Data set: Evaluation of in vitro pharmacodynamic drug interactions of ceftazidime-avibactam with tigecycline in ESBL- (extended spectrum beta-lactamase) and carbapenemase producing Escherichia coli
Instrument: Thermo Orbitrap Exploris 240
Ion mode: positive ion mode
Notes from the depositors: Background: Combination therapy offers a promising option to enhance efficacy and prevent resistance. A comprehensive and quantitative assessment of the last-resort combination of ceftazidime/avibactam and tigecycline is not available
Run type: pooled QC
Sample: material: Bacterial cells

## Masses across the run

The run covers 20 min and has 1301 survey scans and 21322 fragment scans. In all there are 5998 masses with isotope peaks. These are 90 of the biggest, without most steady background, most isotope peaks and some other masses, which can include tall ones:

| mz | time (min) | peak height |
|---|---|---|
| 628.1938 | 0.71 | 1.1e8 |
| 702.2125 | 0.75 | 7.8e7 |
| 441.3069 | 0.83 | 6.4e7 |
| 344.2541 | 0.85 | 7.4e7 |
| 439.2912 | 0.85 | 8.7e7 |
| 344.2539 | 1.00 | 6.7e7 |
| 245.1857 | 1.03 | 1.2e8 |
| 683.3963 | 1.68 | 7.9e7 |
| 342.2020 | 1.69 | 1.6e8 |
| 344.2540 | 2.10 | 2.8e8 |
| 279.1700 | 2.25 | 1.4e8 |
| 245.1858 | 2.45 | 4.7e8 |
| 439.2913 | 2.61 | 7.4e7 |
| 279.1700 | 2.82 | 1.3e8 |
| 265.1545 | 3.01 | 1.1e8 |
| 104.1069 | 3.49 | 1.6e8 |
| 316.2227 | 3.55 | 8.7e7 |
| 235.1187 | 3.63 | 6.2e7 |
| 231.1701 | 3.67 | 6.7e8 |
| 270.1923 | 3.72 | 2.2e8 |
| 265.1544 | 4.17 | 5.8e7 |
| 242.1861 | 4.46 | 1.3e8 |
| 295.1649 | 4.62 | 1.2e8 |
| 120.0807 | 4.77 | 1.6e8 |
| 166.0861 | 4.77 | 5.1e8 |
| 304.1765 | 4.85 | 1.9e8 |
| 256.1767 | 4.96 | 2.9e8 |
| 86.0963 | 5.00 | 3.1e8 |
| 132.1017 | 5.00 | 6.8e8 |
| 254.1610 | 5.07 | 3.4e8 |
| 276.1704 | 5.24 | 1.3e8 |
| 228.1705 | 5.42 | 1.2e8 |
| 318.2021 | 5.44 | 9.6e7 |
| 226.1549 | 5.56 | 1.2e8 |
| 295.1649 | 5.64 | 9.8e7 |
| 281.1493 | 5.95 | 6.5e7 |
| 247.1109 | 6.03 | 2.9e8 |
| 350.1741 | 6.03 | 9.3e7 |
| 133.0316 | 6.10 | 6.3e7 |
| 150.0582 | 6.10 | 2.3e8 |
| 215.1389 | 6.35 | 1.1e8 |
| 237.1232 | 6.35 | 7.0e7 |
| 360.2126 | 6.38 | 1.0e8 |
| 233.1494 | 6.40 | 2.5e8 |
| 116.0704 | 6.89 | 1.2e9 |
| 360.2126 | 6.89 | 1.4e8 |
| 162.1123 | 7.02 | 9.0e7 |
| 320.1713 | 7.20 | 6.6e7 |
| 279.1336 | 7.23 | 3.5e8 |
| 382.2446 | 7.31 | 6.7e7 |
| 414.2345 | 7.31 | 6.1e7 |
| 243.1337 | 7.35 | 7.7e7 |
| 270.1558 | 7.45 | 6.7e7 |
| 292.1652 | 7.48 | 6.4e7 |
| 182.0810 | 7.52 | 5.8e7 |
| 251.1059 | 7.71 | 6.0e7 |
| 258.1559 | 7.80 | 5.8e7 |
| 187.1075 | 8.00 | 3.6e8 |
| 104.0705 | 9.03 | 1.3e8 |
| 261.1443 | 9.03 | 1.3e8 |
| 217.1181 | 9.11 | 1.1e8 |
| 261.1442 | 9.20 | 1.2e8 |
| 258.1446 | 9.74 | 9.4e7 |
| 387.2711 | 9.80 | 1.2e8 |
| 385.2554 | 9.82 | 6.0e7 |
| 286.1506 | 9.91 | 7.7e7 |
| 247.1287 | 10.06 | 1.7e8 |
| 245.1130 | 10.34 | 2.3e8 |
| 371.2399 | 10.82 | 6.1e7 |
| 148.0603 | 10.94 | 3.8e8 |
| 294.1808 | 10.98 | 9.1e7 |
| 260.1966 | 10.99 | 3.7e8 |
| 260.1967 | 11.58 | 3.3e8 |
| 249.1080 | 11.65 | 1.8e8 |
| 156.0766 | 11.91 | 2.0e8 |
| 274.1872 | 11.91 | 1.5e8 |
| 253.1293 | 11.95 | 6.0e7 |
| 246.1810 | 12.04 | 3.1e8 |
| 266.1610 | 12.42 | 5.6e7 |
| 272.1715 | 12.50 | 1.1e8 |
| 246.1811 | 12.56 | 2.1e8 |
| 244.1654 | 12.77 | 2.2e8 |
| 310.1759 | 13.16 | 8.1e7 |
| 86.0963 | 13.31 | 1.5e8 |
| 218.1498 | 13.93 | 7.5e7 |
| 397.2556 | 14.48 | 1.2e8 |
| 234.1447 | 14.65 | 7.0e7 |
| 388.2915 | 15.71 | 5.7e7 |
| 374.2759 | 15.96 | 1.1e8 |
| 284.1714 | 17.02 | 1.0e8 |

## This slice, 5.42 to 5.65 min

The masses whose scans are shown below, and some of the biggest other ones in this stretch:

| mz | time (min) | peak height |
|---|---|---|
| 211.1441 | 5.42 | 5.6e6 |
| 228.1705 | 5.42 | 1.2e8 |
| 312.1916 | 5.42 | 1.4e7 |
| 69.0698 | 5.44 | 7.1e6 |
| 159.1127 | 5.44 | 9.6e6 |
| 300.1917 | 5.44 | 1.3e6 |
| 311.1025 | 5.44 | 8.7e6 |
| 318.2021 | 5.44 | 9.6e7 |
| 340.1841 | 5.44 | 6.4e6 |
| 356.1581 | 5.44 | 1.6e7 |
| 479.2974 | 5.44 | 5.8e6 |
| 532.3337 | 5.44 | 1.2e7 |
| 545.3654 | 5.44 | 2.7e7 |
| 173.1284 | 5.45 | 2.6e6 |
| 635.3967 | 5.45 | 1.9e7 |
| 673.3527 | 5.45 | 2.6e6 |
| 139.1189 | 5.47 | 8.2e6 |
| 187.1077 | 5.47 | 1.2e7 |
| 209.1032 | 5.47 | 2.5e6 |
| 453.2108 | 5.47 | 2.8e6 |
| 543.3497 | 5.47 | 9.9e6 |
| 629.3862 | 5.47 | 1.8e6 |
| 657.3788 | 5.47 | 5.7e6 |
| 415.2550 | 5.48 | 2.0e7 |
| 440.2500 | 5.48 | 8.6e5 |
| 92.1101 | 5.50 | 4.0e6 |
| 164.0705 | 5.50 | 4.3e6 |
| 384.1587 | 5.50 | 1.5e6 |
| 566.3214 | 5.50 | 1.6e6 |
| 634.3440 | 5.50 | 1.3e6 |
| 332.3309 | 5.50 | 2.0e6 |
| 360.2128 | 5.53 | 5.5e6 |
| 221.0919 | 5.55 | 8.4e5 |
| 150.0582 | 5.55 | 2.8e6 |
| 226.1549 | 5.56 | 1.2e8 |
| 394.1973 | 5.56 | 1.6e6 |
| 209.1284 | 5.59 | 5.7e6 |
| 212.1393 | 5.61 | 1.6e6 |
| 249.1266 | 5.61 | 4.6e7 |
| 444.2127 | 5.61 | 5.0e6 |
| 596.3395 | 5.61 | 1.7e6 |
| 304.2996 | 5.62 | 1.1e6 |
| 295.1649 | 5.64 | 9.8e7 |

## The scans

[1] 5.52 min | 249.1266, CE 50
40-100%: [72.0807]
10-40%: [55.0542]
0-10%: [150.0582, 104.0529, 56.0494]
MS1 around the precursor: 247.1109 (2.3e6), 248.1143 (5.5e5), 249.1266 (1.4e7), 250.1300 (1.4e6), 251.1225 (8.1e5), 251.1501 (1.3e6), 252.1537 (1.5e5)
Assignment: C10H20N2O3S, [M+H]+, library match (level 2). SMILES C(CC(NC(=O)C(N)C(C)C)C(=O)O)SC.
Peak assignments: 55.0542 C4H7+; 56.0494 C3H6N+; 72.0807 C4H10N+ valine immonium; 104.0529 C4H10NS+; 150.0582 C5H12NO2S+ (*NC(CCSC)C(=O)O)

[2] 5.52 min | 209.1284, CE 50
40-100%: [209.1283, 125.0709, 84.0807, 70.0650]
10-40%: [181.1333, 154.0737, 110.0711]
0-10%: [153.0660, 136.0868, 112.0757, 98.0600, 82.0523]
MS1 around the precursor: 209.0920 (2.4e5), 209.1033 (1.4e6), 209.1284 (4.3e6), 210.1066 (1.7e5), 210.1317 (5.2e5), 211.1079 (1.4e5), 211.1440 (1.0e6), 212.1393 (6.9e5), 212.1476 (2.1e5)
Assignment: Ion formula C11H17N2O2+; adduct and structure open. May be an in-source fragment. Confidence 0.99.
Peak assignments: 70.0650 C4H8N+; 84.0807 C5H10N+; 98.0600 C5H8NO+; 112.0757 C6H10NO+; 125.0709 C6H9N2O+; 153.0660 C7H9N2O2+; 154.0737 C7H10N2O2+•; 181.1333 C10H17N2O+; 209.1283 precursor

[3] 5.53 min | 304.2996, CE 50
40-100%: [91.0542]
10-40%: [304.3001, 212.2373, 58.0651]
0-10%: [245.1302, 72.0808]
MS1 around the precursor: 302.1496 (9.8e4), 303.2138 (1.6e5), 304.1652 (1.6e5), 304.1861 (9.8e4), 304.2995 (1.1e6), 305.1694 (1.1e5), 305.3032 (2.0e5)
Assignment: Ion formula C21H38N+; adduct and structure open. Confidence 1.00.
Peak assignments: 58.0651 C3H8N+; 72.0808 C4H10N+; 91.0542 C7H7+; 212.2373 C14H30N+; 304.3001 precursor

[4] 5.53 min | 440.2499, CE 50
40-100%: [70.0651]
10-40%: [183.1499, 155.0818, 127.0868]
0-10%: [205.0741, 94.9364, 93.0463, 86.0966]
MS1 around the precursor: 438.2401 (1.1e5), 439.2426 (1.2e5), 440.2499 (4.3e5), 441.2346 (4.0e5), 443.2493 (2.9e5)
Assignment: Ion C20H34N5O6+, likely [M+H]+ of C20H33N5O6; structure open. Confidence 0.96.
Candidates for C20H33N5O6 [M+H]+, with the chance of each: CCC(C)C(NC(=O)C1CCCN1C(=O)C1CCCN1C(=O)CN)C(=O)NCC(=O)O (in silico) (0.08); CC(C)CC(NC(=O)C1CCCN1C(=O)C1CCCN1C(=O)CN)C(=O)NCC(=O)O (in silico) (0.04); not listed (0.88)
Peak assignments: 70.0651 C4H8N+; 86.0966 C5H12N+; 127.0868 C6H11N2O+; 155.0818 C7H11N2O2+; 183.1499 C10H19N2O+

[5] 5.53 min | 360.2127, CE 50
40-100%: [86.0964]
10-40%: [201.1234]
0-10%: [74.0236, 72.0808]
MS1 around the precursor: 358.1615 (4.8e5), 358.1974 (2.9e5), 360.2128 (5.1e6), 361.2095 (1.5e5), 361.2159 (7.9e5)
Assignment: Ion C16H30N3O6+, likely [M+H]+ of C16H29N3O6; structure open. Confidence 1.00.
Peak assignments: 72.0808 C4H10N+; 74.0236 C2H4NO2+; 86.0964 C5H12N+; 201.1234 C9H17N2O3+

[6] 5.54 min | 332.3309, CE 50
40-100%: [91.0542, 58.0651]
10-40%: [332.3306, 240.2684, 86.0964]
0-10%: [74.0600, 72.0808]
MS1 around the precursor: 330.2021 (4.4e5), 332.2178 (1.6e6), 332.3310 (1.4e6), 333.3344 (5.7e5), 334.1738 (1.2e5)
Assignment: [M]+ of C23H42N: Benzyl-dimethyl-tetradecylammonium, CCCCCCCCCCCCCC[N+](C)(C)Cc1ccccc1, or an isomer much like it. Confidence 0.93. Class: Benzene and substituted derivatives.
Peak assignments: 58.0651 C3H8N+; 72.0808 C4H10N+; 86.0964 C5H12N+; 91.0542 C7H7+; 240.2684 C16H34N+; 332.3306 precursor

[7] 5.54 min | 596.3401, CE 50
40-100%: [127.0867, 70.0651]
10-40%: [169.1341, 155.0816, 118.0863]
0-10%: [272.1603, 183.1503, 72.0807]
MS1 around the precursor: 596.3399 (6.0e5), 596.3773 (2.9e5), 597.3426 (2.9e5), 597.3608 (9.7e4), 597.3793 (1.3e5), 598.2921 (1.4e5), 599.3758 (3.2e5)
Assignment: Ion C27H46N7O8+, likely [M+H]+ of C27H45N7O8; structure open. Confidence 0.92.
Candidates for C27H45N7O8 [M+H]+, with the chance of each: CC(C)CC(NC(=O)C1CCCN1C(=O)CN)C(=O)NCC(=O)N1CCCC1C(=O)NC(C(=O)NCC(=O)O)C(C)C (in silico) (0.10); not listed (0.90)
Peak assignments: 70.0651 C4H8N+; 72.0807 C4H10N+; 118.0863 C5H12NO2+; 127.0867 C6H11N2O+; 155.0816 C7H11N2O2+; 169.1341 C9H17N2O+; 272.1603 C12H22N3O4+

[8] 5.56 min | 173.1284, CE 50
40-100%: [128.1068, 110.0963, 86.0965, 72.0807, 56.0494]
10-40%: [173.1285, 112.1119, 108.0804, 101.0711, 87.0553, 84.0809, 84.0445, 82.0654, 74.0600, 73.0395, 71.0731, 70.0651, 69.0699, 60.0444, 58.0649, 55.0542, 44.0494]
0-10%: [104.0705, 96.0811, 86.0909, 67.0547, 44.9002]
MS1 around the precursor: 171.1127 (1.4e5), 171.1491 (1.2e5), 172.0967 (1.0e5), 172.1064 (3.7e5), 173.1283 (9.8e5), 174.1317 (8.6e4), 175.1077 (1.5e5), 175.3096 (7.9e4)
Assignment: Ion formula C8H17N2O2+; adduct and structure open. Confidence 0.99.
Peak assignments: 44.0494 C2H6N+; 55.0542 C4H7+; 56.0494 C3H6N+; 58.0649 C3H8N+; 60.0444 C2H6NO+; 67.0547 C5H7+; 69.0699 C5H9+; 70.0651 C4H8N+; 72.0807 C4H10N+; 73.0395 C2H5N2O+; 74.0600 C3H8NO+; 82.0654 C5H8N+; 84.0445 C4H6NO+; 84.0809 C5H10N+; 86.0965 C5H12N+; 87.0553 C3H7N2O+; 96.0811 C6H10N+; 101.0711 C4H9N2O+; 104.0705 C4H10NO2+; 108.0804 C7H10N+; 110.0963 C7H12N+; 112.1119 C7H14N+; 128.1068 C7H14NO+; 173.1285 precursor

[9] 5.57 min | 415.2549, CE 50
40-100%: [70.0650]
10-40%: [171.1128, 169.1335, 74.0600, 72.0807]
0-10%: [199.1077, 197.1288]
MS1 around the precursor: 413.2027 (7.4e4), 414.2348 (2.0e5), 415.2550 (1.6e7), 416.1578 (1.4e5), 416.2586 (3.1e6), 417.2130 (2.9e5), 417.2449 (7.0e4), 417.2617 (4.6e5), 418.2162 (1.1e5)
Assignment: Ion C19H35N4O6+, likely [M+H]+ of C19H34N4O6; structure open. Confidence 1.00.
Candidates for C19H34N4O6 [M+H]+, with the chance of each: CC(C)C(NC(=O)C(NC(=O)C1CCCN1C(=O)C(N)C(C)O)C(C)C)C(=O)O (in silico) (0.21); not listed (0.79)
Peak assignments: 70.0650 C4H8N+; 72.0807 C4H10N+; 74.0600 C3H8NO+; 169.1335 C9H17N2O+; 171.1128 C8H15N2O2+; 197.1288 C10H17N2O2+; 199.1077 C9H15N2O3+

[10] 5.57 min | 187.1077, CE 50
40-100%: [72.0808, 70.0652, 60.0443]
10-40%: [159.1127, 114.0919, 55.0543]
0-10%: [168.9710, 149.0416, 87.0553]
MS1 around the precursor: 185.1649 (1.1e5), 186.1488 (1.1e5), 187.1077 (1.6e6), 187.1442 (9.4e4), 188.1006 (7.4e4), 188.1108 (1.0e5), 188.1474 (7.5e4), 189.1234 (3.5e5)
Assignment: Ion formula C8H15N2O3+; adduct and structure open. Confidence 1.00. Class: Carboxylic acids and derivatives.
Peak assignments: 55.0543 C4H7+; 60.0443 C2H6NO+; 70.0652 C4H8N+; 72.0808 C4H10N+; 87.0553 C3H7N2O+; 114.0919 C6H12NO+; 159.1127 C7H15N2O2+

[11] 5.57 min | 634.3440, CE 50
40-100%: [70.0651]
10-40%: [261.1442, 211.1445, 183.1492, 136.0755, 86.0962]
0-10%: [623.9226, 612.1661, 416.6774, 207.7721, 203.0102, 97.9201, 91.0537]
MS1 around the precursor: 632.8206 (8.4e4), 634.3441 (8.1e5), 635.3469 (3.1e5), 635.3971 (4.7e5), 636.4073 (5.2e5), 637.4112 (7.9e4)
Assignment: Ion C31H48N5O9+, likely [M+H]+ of C31H47N5O9; structure open. Confidence 0.98.
Peak assignments: 70.0651 C4H8N+; 86.0962 C5H12N+; 91.0537 C7H7+; 136.0755 C8H10NO+; 183.1492 C10H19N2O+; 211.1445 C11H19N2O2+; 261.1442 C11H21N2O5+

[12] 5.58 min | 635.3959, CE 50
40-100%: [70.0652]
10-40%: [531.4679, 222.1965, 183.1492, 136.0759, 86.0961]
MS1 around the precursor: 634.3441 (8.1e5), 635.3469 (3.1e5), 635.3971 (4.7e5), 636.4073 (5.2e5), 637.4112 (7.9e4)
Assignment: Ion formula C28H55N6O10+; adduct and structure open. This ion alone may not settle the call. Confidence 0.94.
Peak assignments: 70.0652 C4H8N+; 86.0961 C5H12N+; 136.0759 C8H10NO+; 183.1492 C10H19N2O+; 222.1965 C13H24N3+

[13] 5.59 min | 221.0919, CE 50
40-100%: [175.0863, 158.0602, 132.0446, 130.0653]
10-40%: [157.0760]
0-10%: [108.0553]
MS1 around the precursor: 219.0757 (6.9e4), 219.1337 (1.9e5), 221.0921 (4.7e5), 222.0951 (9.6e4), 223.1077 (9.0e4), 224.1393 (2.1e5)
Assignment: Ion C11H13N2O3+, likely [M+H]+ of C11H12N2O3; structure open. Confidence 0.95.
Candidates for C11H12N2O3 [M+H]+, with the chance of each: Oxindolylalanine, NC(CC1C(=O)Nc2ccccc21)C(=O)O (0.37); O=C(O)C1CC2c3ccccc3NOC2N1 (0.04); 2-(3-amino-2-oxo-3,4-dihydro-1H-quinolin-4-yl)acetic acid, NC1C(=O)Nc2ccccc2C1CC(=O)O (0.04); O=C(O)C1CC2(O)c3ccccc3NC2N1 (0.03); not listed (0.52)
Peak assignments: 130.0653 C9H8N+; 132.0446 C8H6NO+; 157.0760 C10H9N2+; 158.0602 C10H8NO+; 175.0863 C10H11N2O+

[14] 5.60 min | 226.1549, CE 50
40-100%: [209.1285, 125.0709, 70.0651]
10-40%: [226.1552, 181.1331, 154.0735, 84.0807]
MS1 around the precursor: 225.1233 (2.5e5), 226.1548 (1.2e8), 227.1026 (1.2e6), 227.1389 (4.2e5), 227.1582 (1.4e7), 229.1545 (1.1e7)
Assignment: Ion formula C11H20N3O2+; adduct and structure open. Confidence 0.99. Class: Carboxylic acids and derivatives.
Peak assignments: 70.0651 C4H8N+; 84.0807 C5H10N+; 125.0709 C6H9N2O+; 154.0735 C7H10N2O2+•; 181.1331 C10H17N2O+; 209.1285 C11H17N2O2+; 226.1552 precursor

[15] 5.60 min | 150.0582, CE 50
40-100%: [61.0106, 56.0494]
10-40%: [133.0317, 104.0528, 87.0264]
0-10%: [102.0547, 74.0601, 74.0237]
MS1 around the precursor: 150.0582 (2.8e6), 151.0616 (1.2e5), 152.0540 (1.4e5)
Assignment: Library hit: Methionine; C5H11NO2S; [M+H]+; CSCCC(N)C(=O)O.
Peak assignments: 56.0494 C3H6N+; 61.0106 C2H5S+; 74.0237 C2H4NO2+; 74.0601 C3H8NO+; 87.0264 C4H7S+; 102.0547 C4H8NO2+; 104.0528 C4H10NS+; 133.0317 C5H9O2S+

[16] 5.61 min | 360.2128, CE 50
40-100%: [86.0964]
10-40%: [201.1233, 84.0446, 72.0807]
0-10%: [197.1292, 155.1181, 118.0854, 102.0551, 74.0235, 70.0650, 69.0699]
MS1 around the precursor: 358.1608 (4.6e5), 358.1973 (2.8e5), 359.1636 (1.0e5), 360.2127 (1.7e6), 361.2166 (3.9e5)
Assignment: Ion C16H30N3O6+, likely [M+H]+ of C16H29N3O6; structure open. Confidence 0.98.
Peak assignments: 69.0699 C5H9+; 70.0650 C4H8N+; 72.0807 C4H10N+; 74.0235 C2H4NO2+; 84.0446 C4H6NO+; 86.0964 C5H12N+; 102.0551 C4H8NO2+; 118.0854 C5H12NO2+; 155.1181 C8H15N2O+; 197.1292 C10H17N2O2+; 201.1233 C9H17N2O3+

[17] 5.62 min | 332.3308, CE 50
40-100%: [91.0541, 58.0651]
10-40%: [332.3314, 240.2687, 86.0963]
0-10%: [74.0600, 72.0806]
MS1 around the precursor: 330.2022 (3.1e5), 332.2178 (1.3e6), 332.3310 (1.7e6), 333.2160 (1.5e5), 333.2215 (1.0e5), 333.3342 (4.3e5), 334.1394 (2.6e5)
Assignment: Ion formula C23H42N+; adduct and structure open. Confidence 1.00.
Peak assignments: 58.0651 C3H8N+; 72.0806 C4H10N+; 86.0963 C5H12N+; 91.0541 C7H7+; 240.2687 C16H34N+; 332.3314 precursor

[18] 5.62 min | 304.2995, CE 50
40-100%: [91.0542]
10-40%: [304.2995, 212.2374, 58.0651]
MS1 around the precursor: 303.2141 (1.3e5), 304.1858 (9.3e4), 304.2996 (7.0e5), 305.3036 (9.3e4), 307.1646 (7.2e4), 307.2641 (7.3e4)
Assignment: Ion formula C21H38N+; adduct and structure open. Confidence 1.00.
Peak assignments: 58.0651 C3H8N+; 91.0542 C7H7+; 212.2374 C14H30N+; 304.2995 precursor

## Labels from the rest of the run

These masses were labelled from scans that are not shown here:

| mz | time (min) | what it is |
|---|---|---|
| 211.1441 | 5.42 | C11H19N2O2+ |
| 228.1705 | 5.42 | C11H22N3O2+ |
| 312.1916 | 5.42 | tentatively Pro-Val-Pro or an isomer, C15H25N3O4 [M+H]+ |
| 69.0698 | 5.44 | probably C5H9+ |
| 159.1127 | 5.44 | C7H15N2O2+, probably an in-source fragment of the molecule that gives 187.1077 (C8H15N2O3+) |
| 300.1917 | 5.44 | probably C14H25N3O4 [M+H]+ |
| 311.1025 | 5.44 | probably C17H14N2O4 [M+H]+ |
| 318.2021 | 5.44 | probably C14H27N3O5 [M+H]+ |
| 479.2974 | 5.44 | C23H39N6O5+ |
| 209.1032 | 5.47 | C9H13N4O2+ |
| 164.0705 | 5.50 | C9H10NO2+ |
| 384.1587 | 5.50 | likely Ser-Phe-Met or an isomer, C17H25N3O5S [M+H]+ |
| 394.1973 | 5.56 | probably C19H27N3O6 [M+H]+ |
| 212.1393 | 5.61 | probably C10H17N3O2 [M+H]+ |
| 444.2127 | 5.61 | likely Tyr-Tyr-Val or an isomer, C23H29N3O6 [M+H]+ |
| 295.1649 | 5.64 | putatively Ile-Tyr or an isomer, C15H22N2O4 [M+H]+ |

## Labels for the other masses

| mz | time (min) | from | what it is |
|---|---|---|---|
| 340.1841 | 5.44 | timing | probably [M+Na]+ of the molecule that gives 318.2021 (C14H27N3O5) |
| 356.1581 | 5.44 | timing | probably [M+K]+ of the molecule that gives 318.2021 (C14H27N3O5) |
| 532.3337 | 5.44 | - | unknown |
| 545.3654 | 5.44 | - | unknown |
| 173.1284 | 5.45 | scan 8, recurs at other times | C8H17N2O2+ (perhaps background, or a peak's tail) |
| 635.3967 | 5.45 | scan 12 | probably C28H55N6O10+ |
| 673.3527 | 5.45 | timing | probably [2M+K]+ of the molecule that gives 318.2021 (C14H27N3O5) |
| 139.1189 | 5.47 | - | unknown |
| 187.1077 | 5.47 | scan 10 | C8H15N2O3+ |
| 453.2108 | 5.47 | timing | probably [M+K]+ of the molecule that gives 415.2550 (C19H34N4O6) |
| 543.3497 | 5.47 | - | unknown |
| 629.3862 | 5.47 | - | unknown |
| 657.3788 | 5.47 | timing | probably [2M+Na]+ of the molecule that gives 318.2021 (C14H27N3O5) |
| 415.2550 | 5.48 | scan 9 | probably C19H34N4O6 [M+H]+ |
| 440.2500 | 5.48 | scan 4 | probably C20H33N5O6 [M+H]+ |
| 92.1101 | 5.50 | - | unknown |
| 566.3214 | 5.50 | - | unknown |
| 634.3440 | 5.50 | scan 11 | probably C31H47N5O9 [M+H]+ |
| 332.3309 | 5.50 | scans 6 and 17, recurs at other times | Benzyl-dimethyl-tetradecylammonium or an isomer, C23H42N [M]+, usually a lab contaminant (perhaps background, or a peak's tail) |
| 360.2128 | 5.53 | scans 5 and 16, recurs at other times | probably C16H29N3O6 [M+H]+ (perhaps background, or a peak's tail) |
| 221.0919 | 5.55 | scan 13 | probably C11H12N2O3 [M+H]+ |
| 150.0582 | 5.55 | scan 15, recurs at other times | putatively Methionine, C5H11NO2S [M+H]+ (perhaps background, or a peak's tail) |
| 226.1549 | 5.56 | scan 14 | C11H20N3O2+ |
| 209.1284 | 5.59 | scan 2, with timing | C11H17N2O2+, probably an in-source fragment of the molecule that gives 226.1549 (C11H20N3O2+) |
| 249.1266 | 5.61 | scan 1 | putatively CSCCC(NC(=O)C(N)C(C)C)C(=O)O, C10H20N2O3S [M+H]+ |
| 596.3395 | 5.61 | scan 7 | probably C27H45N7O8 [M+H]+ |
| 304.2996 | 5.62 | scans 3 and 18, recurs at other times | C21H38N+ (perhaps background, or a peak's tail) |

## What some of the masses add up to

- At 5.44 min, 5 masses probably come from one molecule, C14H27N3O5: 318.2021 [M+H]+, 340.1841 [M+Na]+, 356.1581 [M+K]+, 657.3788 [2M+Na]+ and 673.3527 [2M+K]+.
- At 5.48 min, 2 masses probably come from one molecule, C19H34N4O6: 415.2550 [M+H]+ and 453.2108 [M+K]+.